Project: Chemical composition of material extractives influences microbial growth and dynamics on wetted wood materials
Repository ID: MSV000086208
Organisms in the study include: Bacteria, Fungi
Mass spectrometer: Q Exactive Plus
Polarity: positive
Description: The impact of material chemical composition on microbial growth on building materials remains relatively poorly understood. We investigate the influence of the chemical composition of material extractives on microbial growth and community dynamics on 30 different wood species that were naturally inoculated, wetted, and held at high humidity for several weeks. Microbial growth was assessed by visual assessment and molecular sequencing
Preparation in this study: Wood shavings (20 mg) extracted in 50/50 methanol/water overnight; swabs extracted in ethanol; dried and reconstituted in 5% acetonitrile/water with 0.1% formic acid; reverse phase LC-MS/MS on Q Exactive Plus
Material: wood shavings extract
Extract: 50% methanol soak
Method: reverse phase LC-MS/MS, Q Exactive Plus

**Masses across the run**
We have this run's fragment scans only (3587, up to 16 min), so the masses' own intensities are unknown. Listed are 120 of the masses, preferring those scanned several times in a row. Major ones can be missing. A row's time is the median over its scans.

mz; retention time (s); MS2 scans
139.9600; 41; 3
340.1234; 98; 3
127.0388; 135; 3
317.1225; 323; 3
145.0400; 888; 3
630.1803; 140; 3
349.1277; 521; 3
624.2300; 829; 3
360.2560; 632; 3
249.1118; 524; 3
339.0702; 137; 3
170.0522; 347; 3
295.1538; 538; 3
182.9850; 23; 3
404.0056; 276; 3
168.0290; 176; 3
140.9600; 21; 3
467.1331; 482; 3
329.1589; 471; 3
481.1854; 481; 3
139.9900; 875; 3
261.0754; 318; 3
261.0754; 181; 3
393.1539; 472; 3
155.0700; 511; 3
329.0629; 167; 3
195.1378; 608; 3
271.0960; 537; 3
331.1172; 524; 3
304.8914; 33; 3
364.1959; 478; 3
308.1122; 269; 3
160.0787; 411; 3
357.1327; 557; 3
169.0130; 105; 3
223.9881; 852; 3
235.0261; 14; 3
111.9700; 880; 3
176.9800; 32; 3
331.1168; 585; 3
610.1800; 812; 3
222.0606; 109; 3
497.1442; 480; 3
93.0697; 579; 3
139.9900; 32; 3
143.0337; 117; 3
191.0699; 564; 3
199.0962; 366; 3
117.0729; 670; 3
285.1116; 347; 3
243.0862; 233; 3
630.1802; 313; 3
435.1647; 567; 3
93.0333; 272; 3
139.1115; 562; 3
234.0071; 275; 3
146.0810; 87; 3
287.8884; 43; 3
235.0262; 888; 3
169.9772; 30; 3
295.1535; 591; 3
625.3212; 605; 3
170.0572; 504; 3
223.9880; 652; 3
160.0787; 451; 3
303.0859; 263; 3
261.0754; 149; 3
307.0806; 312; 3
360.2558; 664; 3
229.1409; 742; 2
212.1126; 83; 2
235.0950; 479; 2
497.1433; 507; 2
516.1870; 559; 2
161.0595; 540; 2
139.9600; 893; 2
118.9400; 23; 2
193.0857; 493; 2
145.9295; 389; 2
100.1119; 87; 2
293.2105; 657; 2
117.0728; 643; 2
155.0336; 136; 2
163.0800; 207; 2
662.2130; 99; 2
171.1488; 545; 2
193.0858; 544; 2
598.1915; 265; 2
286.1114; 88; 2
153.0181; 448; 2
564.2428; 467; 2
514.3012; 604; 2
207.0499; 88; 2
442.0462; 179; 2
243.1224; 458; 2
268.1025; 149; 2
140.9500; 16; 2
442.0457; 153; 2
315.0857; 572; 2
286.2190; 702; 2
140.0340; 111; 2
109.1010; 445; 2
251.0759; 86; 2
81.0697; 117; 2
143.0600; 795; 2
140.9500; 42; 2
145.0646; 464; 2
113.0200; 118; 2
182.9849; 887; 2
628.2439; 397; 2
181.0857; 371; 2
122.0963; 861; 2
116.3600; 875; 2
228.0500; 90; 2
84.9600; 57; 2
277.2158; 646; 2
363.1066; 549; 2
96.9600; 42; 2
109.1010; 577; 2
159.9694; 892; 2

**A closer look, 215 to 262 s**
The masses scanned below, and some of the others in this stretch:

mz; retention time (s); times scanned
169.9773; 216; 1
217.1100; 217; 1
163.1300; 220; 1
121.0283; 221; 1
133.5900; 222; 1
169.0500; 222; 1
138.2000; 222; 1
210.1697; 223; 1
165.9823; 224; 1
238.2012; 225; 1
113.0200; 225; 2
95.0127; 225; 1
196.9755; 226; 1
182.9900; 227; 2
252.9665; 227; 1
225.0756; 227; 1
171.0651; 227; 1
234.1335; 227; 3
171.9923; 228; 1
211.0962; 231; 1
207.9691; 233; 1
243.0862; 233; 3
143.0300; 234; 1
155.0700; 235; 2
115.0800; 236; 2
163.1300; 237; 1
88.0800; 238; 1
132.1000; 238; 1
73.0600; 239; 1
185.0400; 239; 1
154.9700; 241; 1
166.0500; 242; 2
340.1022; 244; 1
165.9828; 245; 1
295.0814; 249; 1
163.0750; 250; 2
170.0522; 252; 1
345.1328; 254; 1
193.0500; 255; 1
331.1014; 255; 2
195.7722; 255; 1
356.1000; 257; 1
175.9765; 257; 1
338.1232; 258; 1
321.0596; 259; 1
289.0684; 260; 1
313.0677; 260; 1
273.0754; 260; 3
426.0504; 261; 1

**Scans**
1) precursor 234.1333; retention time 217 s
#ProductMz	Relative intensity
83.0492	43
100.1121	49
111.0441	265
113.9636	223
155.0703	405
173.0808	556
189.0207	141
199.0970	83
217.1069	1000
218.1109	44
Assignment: Composition C10H20NO5+; not identified further.
Peak assignments:
  83.0492 C5H7O+ (loss of C5H13NO4)
  111.0441 C6H7O2+
  155.0703 C8H11O3+
  173.0808 C8H13O4+ (loss of C2H7NO)
  199.0970 C10H15O4+ (loss of H2O + NH3)
  217.1069 C10H17O5+ (loss of NH3)

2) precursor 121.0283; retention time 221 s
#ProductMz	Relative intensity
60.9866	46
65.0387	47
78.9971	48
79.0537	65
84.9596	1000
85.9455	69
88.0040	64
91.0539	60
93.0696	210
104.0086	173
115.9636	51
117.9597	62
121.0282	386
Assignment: Ion formula probably C7H5O2+. Some main peaks are unassigned, so the spectrum may be mixed.

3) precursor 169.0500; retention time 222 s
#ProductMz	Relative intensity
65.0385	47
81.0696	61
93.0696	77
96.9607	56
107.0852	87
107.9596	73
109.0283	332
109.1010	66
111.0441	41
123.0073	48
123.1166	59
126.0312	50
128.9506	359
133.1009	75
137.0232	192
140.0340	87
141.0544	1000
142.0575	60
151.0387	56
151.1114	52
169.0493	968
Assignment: C8H9O4+; most likely C8H8O4 as [M+H]+. No structure assigned.
Possible structures for C8H8O4 [M+H]+ (probability):
  2,6-Dimethoxyquinone, COC1=CC(=O)C=C(OC)C1=O, p=16%
  2,5-Dimethoxy-1,4-benzoquinone, COC1=CC(=O)C(OC)=CC1=O, p=10%
  4,5-dimethoxycyclohexa-3,5-diene-1,2-dione, COC1=CC(=O)C(=O)C=C1OC, p=4%
  3,5-dimethoxycyclohexa-3,5-diene-1,2-dione, COC1=CC(=O)C(=O)C(OC)=C1, p=4%
  none of these, p=66%
Peak assignments:
  65.0385 C5H5+ (loss of C3H4O4)
  81.0696 C6H9+ (loss of C2O4)
  109.0283 C6H5O2+ (loss of C2H4O2)
  111.0441 C6H7O2+ (loss of C2H2O2)
  137.0232 C7H5O3+ (loss of CH4O)
  141.0544 C7H9O3+ (loss of CO)
  151.0387 C8H7O3+ (loss of H2O)
  169.0493 C8H9O4+ precursor

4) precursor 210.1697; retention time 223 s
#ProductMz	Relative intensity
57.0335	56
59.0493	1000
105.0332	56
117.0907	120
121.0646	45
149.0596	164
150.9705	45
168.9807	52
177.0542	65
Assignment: C9H24NO4+; most likely C9H20O4 as [M+NH4]+. No structure assigned.
Possible structures for C9H20O4 [M+NH4]+ (probability):
  2-[2-(2-hydroxypropoxy)propoxy]propan-1-ol, CC(O)COC(C)COC(C)CO, p=8%
  3-[3-(3-hydroxypropoxy)propoxy]propan-1-ol, OCCCOCCCOCCCO, p=8%
  none of these, p=84%
Peak assignments:
  57.0335 C3H5O+
  59.0493 C3H7O+
  117.0907 C6H13O2+

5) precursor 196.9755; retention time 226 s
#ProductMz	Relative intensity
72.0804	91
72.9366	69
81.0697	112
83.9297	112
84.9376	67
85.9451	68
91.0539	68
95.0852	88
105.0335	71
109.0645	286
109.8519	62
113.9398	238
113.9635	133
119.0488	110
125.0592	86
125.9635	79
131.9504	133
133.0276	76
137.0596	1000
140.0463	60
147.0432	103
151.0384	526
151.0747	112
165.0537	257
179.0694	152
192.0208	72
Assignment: No annotation.

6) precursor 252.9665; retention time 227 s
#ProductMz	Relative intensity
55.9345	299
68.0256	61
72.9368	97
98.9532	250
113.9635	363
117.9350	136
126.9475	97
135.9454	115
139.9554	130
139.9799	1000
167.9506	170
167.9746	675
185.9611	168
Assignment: Reads as inorganic or metal-containing ion.

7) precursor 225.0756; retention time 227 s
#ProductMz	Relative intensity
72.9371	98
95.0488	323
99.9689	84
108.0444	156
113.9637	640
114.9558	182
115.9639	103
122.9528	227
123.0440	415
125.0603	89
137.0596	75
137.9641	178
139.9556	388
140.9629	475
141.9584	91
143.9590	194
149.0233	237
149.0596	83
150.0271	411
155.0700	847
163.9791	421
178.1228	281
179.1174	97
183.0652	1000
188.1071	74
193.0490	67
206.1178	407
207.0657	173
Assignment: Composition C11H13O5+; not identified further. Some main peaks are unassigned, so the spectrum may be mixed.

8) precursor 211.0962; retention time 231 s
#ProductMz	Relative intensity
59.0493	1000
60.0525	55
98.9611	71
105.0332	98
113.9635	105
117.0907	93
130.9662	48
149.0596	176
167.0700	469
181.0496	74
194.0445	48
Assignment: C11H15O4+; most likely C11H14O4 as [M+H]+. No structure assigned.
Peak assignments:
  59.0493 C3H7O+ (loss of C8H8O3)
  105.0332 C7H5O+ (loss of C4H10O3)
  149.0596 C9H9O2+ (loss of C2H6O2)
  167.0700 C9H11O3+ (loss of C2H4O)
  181.0496 C9H9O4+ (loss of C2H6)

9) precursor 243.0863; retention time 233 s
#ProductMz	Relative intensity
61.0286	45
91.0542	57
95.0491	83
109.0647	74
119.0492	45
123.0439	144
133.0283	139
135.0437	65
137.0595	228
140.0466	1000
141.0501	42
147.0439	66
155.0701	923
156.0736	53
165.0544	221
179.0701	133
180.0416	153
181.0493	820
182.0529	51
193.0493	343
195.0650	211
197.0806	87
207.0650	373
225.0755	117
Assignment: C11H15O6+; most likely C11H14O6 as [M+H]+. No structure assigned. Likely class: Organooxygen compounds.
Possible structures for C11H14O6 [M+H]+ (probability):
  2,3-dihydroxy-1-(4-hydroxy-3,5-dimethoxyphenyl)propan-1-one, COc1cc(C(=O)C(O)CO)cc(OC)c1O, p=48%
  methyl 2-hydroxy-2-(4-hydroxy-3,5-dimethoxyphenyl)acetate, COC(=O)C(O)c1cc(OC)c(O)c(OC)c1, p=4%
  none of these, p=48%
Peak assignments:
  61.0286 C2H5O2+ (loss of C9H10O4)
  91.0542 C7H7+ (loss of C4H8O6)
  95.0491 C6H7O+ (loss of C5H8O5)
  109.0647 C7H9O+ (loss of C4H6O5)
  119.0492 C8H7O+ (loss of C3H8O5)
  123.0439 C7H7O2+ (loss of C4H8O4)
  133.0283 C8H5O2+
  135.0437 C8H7O2+ (loss of C3H8O4)
  137.0595 C8H9O2+ (loss of C3H6O4)
  140.0466 C7H8O3+•
  147.0439 C9H7O2+
  155.0701 C8H11O3+ (loss of C3H4O3)
  165.0544 C9H9O3+ (loss of C2H6O3)
  179.0701 C10H11O3+ (loss of CH2O2 + H2O)
  180.0416 C9H8O4+•
  181.0493 C9H9O4+ (loss of C2H6O2)
  193.0493 C10H9O4+
  195.0650 C10H11O4+ (loss of CH4O2)
  197.0806 C10H13O4+ (loss of CH2O2)
  207.0650 C11H11O4+ (loss of 2 H2O)
  225.0755 C11H13O5+ (loss of H2O)

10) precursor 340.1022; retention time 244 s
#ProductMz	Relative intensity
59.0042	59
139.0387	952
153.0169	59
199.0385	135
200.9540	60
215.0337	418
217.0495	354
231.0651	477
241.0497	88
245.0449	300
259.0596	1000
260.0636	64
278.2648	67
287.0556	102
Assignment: Composition C15H18NO8+; not identified further.
Peak assignments:
  139.0387 C7H7O3+
  199.0385 C12H7O3+
  215.0337 C12H7O4+
  217.0495 C12H9O4+ (loss of C3H9NO4)
  231.0651 C13H11O4+ (loss of C2H7NO4)
  241.0497 C14H9O4+
  245.0449 C13H9O5+
  259.0596 C14H11O5+
  287.0556 C15H11O6+ (loss of 2 H2O + NH3)

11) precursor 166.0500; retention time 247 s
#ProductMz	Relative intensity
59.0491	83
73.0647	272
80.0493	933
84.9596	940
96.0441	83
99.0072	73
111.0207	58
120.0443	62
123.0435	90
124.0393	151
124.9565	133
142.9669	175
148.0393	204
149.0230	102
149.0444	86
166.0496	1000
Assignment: Mass differences fit NH3 to 149.0230, H2O to 148.0393, C2H2O to 124.0393, C3H2O3 to 80.0493. Fragments with one fitting formula: 124.0393 C6H6NO2+, 99.0072 C4H3O3+, 96.0441 C5H6NO+, 80.0493 C5H6N+.

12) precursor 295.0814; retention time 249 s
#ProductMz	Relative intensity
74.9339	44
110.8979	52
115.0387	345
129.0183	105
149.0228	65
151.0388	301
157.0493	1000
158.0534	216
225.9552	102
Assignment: Ion formula probably C14H15O7+.
Peak assignments:
  115.0387 C5H7O3+ (loss of C9H8O4)
  129.0183 C5H5O4+ (loss of C9H10O3)
  149.0228 C8H5O3+ (loss of C6H10O4)
  151.0388 C8H7O3+ (loss of C6H8O4)
  157.0493 C7H9O4+ (loss of C7H6O3)

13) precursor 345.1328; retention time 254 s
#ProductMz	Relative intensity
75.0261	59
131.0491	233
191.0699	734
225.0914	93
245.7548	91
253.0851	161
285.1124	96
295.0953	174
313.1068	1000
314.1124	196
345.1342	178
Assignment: Ion formula probably C19H21O6+.
Peak assignments:
  131.0491 C9H7O+
  191.0699 C11H11O3+ (loss of C8H10O3)
  225.0914 C15H13O2+ (loss of C4H8O4)
  253.0851 C16H13O3+ (loss of C3H8O3)
  285.1124 C17H17O4+ (loss of C2H4O2)
  295.0953 C18H15O4+
  313.1068 C18H17O5+ (loss of CH4O)
  345.1342 C19H21O6+ precursor

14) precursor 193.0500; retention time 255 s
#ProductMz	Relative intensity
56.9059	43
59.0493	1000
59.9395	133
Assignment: Ranked ion formulas (unconfirmed): C10H9O4+ 0.50.

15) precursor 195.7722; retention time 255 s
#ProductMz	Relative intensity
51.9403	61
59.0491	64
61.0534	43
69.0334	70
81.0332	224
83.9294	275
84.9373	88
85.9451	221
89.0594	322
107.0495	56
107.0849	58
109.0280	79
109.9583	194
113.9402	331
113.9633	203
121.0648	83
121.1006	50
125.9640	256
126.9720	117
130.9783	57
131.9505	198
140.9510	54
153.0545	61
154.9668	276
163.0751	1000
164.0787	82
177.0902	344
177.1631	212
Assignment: No annotation.

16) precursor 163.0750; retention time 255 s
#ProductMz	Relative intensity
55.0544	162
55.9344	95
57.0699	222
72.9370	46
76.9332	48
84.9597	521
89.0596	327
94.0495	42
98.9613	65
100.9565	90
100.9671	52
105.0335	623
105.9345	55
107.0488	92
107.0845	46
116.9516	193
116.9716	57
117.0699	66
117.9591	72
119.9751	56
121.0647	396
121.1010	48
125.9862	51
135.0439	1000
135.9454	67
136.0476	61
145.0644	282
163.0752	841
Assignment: Composition C10H11O2+; not identified further.
Peak assignments:
  55.0544 C4H7+ (loss of C6H4O2)
  105.0335 C7H5O+ (loss of C3H6O)
  107.0488 C7H7O+ (loss of C3H4O)
  107.0845 C8H11+ (loss of C2O2)
  117.0699 C9H9+ (loss of CH2O2)
  121.0647 C8H9O+ (loss of C2H2O)
  135.0439 C8H7O2+ (loss of C2H4)
  145.0644 C10H9O+ (loss of H2O)
  163.0752 C10H11O2+ precursor

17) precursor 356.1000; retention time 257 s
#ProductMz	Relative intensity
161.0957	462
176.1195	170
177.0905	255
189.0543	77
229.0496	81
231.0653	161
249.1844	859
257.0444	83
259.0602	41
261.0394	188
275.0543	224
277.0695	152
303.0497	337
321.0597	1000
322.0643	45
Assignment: Ion formula probably C15H19ClN3O5+.

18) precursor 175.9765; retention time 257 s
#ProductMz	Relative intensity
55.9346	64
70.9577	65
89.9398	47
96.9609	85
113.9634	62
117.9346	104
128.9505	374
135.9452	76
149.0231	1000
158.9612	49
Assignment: Reads as inorganic or metal-containing ion.

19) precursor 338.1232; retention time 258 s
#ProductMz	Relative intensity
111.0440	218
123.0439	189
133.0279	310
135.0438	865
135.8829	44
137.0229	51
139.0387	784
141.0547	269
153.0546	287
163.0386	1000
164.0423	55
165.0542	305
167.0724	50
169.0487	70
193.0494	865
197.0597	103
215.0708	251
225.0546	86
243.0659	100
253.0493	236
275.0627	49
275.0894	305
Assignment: C16H20NO7+; most likely C16H16O7 as [M+NH4]+. No structure assigned.
Peak assignments:
  111.0440 C6H7O2+
  123.0439 C7H7O2+
  133.0279 C8H5O2+
  135.0438 C8H7O2+
  137.0229 C7H5O3+
  139.0387 C7H7O3+ (loss of C9H13NO4)
  141.0547 C7H9O3+ (loss of C9H11NO4)
  153.0546 C8H9O3+ (loss of C8H11NO4)
  163.0386 C9H7O3+ (loss of C7H13NO4)
  165.0542 C9H9O3+ (loss of C7H11NO4)
  169.0487 C8H9O4+ (loss of C8H11NO3)
  193.0494 C10H9O4+ (loss of C6H11NO3)
  197.0597 C13H9O2+
  215.0708 C13H11O3+ (loss of C3H9NO4)
  225.0546 C14H9O3+
  253.0493 C15H9O4+

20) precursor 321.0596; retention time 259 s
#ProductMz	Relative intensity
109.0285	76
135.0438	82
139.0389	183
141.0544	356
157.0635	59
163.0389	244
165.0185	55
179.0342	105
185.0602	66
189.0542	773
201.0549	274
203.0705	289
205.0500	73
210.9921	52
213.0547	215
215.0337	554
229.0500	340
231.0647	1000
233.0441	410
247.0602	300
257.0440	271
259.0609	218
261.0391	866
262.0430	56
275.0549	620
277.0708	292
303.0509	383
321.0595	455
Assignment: Composition C15H13O8+; not identified further.
Peak assignments:
  109.0285 C6H5O2+
  135.0438 C8H7O2+ (loss of C7H6O6)
  139.0389 C7H7O3+ (loss of C8H6O5)
  141.0544 C7H9O3+ (loss of C8H4O5)
  163.0389 C9H7O3+ (loss of C6H6O5)
  165.0185 C8H5O4+ (loss of C7H8O4)
  179.0342 C9H7O4+ (loss of C6H6O4)
  185.0602 C12H9O2+ (loss of C3H4O6)
  189.0542 C11H9O3+ (loss of C4H4O5)
  201.0549 C12H9O3+ (loss of C3H4O5)
  203.0705 C12H11O3+ (loss of C3H2O5)
  205.0500 C11H9O4+ (loss of C4H4O4)
  213.0547 C13H9O3+ (loss of C2H4O5)
  215.0337 C12H7O4+ (loss of C3H6O4)
  229.0500 C13H9O4+ (loss of C2H4O4)
  231.0647 C13H11O4+ (loss of C2H2O4)
  233.0441 C12H9O5+ (loss of C3H4O3)
  247.0602 C13H11O5+ (loss of C2H2O3)
  257.0440 C14H9O5+ (loss of CH2O2 + H2O)
  261.0391 C13H9O6+ (loss of C2H4O2)
  275.0549 C14H11O6+ (loss of CH2O2)
  277.0708 C14H13O6+ (loss of CO2)
  321.0595 C15H13O8+ precursor

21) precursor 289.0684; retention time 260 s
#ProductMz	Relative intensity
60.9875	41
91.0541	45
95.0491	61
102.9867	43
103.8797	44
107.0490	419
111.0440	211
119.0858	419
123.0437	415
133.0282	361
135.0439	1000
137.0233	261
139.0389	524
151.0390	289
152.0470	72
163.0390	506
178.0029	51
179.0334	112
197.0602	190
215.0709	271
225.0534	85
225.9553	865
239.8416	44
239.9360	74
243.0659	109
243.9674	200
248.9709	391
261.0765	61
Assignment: Fragments with one fitting formula: 139.0389 C7H7O3+, 123.0437 C7H7O2+, 119.0858 C9H11+, 111.0440 C6H7O2+, 107.0490 C7H7O+, 95.0491 C6H7O+.

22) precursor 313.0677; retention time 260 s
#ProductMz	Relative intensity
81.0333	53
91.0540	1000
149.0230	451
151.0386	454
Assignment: C15H14NaO6+; most likely C15H14O6 as [M+Na]+. No structure assigned. Another ion of the same compound would help confirm this.
Peak assignments:
  81.0333 C5H5O+
  91.0540 C7H7+
  149.0230 C8H5O3+ (loss of C7H9NaO3)
  151.0386 C8H7O3+ (loss of C7H7NaO3)

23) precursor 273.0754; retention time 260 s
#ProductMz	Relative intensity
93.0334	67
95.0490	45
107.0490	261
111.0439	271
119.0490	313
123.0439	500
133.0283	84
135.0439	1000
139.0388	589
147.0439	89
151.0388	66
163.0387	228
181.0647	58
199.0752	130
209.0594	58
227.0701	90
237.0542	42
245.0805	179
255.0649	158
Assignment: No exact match. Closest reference: Dihydrodaidzein, O=C1c2ccc(O)cc2OCC1c1ccc(O)cc1 ([M+H]+ 257.0808), shifted by +15.9949 (+O). Likely C15H12O5, observed as [M+H]+. Suggests an extra oxygen (hydroxylated or oxidized form). The formula is firmer than the structure.
Peak assignments:
  93.0334 C6H5O+ (loss of C9H8O4)
  95.0490 C6H7O+ (loss of C9H6O4)
  107.0490 C7H7O+ (loss of C8H6O4)
  111.0439 C6H7O2+ (loss of C9H6O3)
  119.0490 C8H7O+ (loss of C7H6O4)
  123.0439 C7H7O2+ (loss of C8H6O3)
  135.0439 C8H7O2+ (loss of C7H6O3)
  139.0388 C7H7O3+ (loss of C8H6O2)
  147.0439 C9H7O2+ (loss of C6H6O3)
  151.0388 C8H7O3+ (loss of C7H6O2)
  163.0387 C9H7O3+ (loss of C6H6O2)
  181.0647 C13H9O+ (loss of C2H4O4)
  199.0752 C13H11O2+ (loss of C2H2O3)
  209.0594 C14H9O2+ (loss of CH2O2 + H2O)
  227.0701 C14H11O3+ (loss of CH2O2)
  245.0805 C14H13O4+ (loss of CO)
  255.0649 C15H11O4+ (loss of H2O)

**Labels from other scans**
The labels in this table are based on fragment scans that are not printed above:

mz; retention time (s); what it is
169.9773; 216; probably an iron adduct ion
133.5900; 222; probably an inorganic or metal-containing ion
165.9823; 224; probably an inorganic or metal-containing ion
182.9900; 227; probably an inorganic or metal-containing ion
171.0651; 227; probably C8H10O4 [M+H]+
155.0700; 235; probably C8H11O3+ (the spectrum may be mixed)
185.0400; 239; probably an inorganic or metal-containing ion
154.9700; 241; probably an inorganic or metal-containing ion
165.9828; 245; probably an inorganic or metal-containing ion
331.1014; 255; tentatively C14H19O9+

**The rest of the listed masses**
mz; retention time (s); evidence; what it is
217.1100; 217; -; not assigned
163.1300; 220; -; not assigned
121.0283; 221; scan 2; tentatively C7H5O2+ (the spectrum may be mixed)
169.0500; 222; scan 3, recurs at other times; probably C8H8O4 [M+H]+ (perhaps background, or a peak's tail)
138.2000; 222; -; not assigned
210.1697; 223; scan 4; probably C9H20O4 [M+NH4]+
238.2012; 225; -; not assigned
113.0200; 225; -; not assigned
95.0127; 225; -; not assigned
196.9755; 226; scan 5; not assigned
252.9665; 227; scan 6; probably an inorganic or metal-containing ion
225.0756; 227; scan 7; probably C11H13O5+ (the spectrum may be mixed)
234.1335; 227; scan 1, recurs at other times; C10H20NO5+ (perhaps background, or a peak's tail)
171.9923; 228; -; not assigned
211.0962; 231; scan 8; probably C11H14O4 [M+H]+
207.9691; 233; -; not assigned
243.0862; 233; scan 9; probably C11H14O6 [M+H]+
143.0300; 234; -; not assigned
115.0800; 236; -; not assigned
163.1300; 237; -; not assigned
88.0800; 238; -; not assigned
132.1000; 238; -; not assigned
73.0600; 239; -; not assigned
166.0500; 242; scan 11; not assigned
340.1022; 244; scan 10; C15H18NO8+
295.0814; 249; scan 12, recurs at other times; tentatively C14H15O7+ (perhaps background, or a peak's tail)
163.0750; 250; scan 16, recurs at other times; C10H11O2+ (perhaps background, or a peak's tail)
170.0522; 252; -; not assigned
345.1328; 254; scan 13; tentatively C19H21O6+
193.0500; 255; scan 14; not assigned
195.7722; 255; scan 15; not assigned
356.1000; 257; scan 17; tentatively C15H19ClN3O5+
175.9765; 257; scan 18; probably an inorganic or metal-containing ion
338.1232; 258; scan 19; probably C16H16O7 [M+NH4]+
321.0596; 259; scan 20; C15H13O8+
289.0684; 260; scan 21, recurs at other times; not assigned (perhaps background, or a peak's tail)
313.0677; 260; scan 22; probably C15H14O6 [M+Na]+
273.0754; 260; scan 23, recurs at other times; probably C15H12O5 [M+H]+ (perhaps background, or a peak's tail)
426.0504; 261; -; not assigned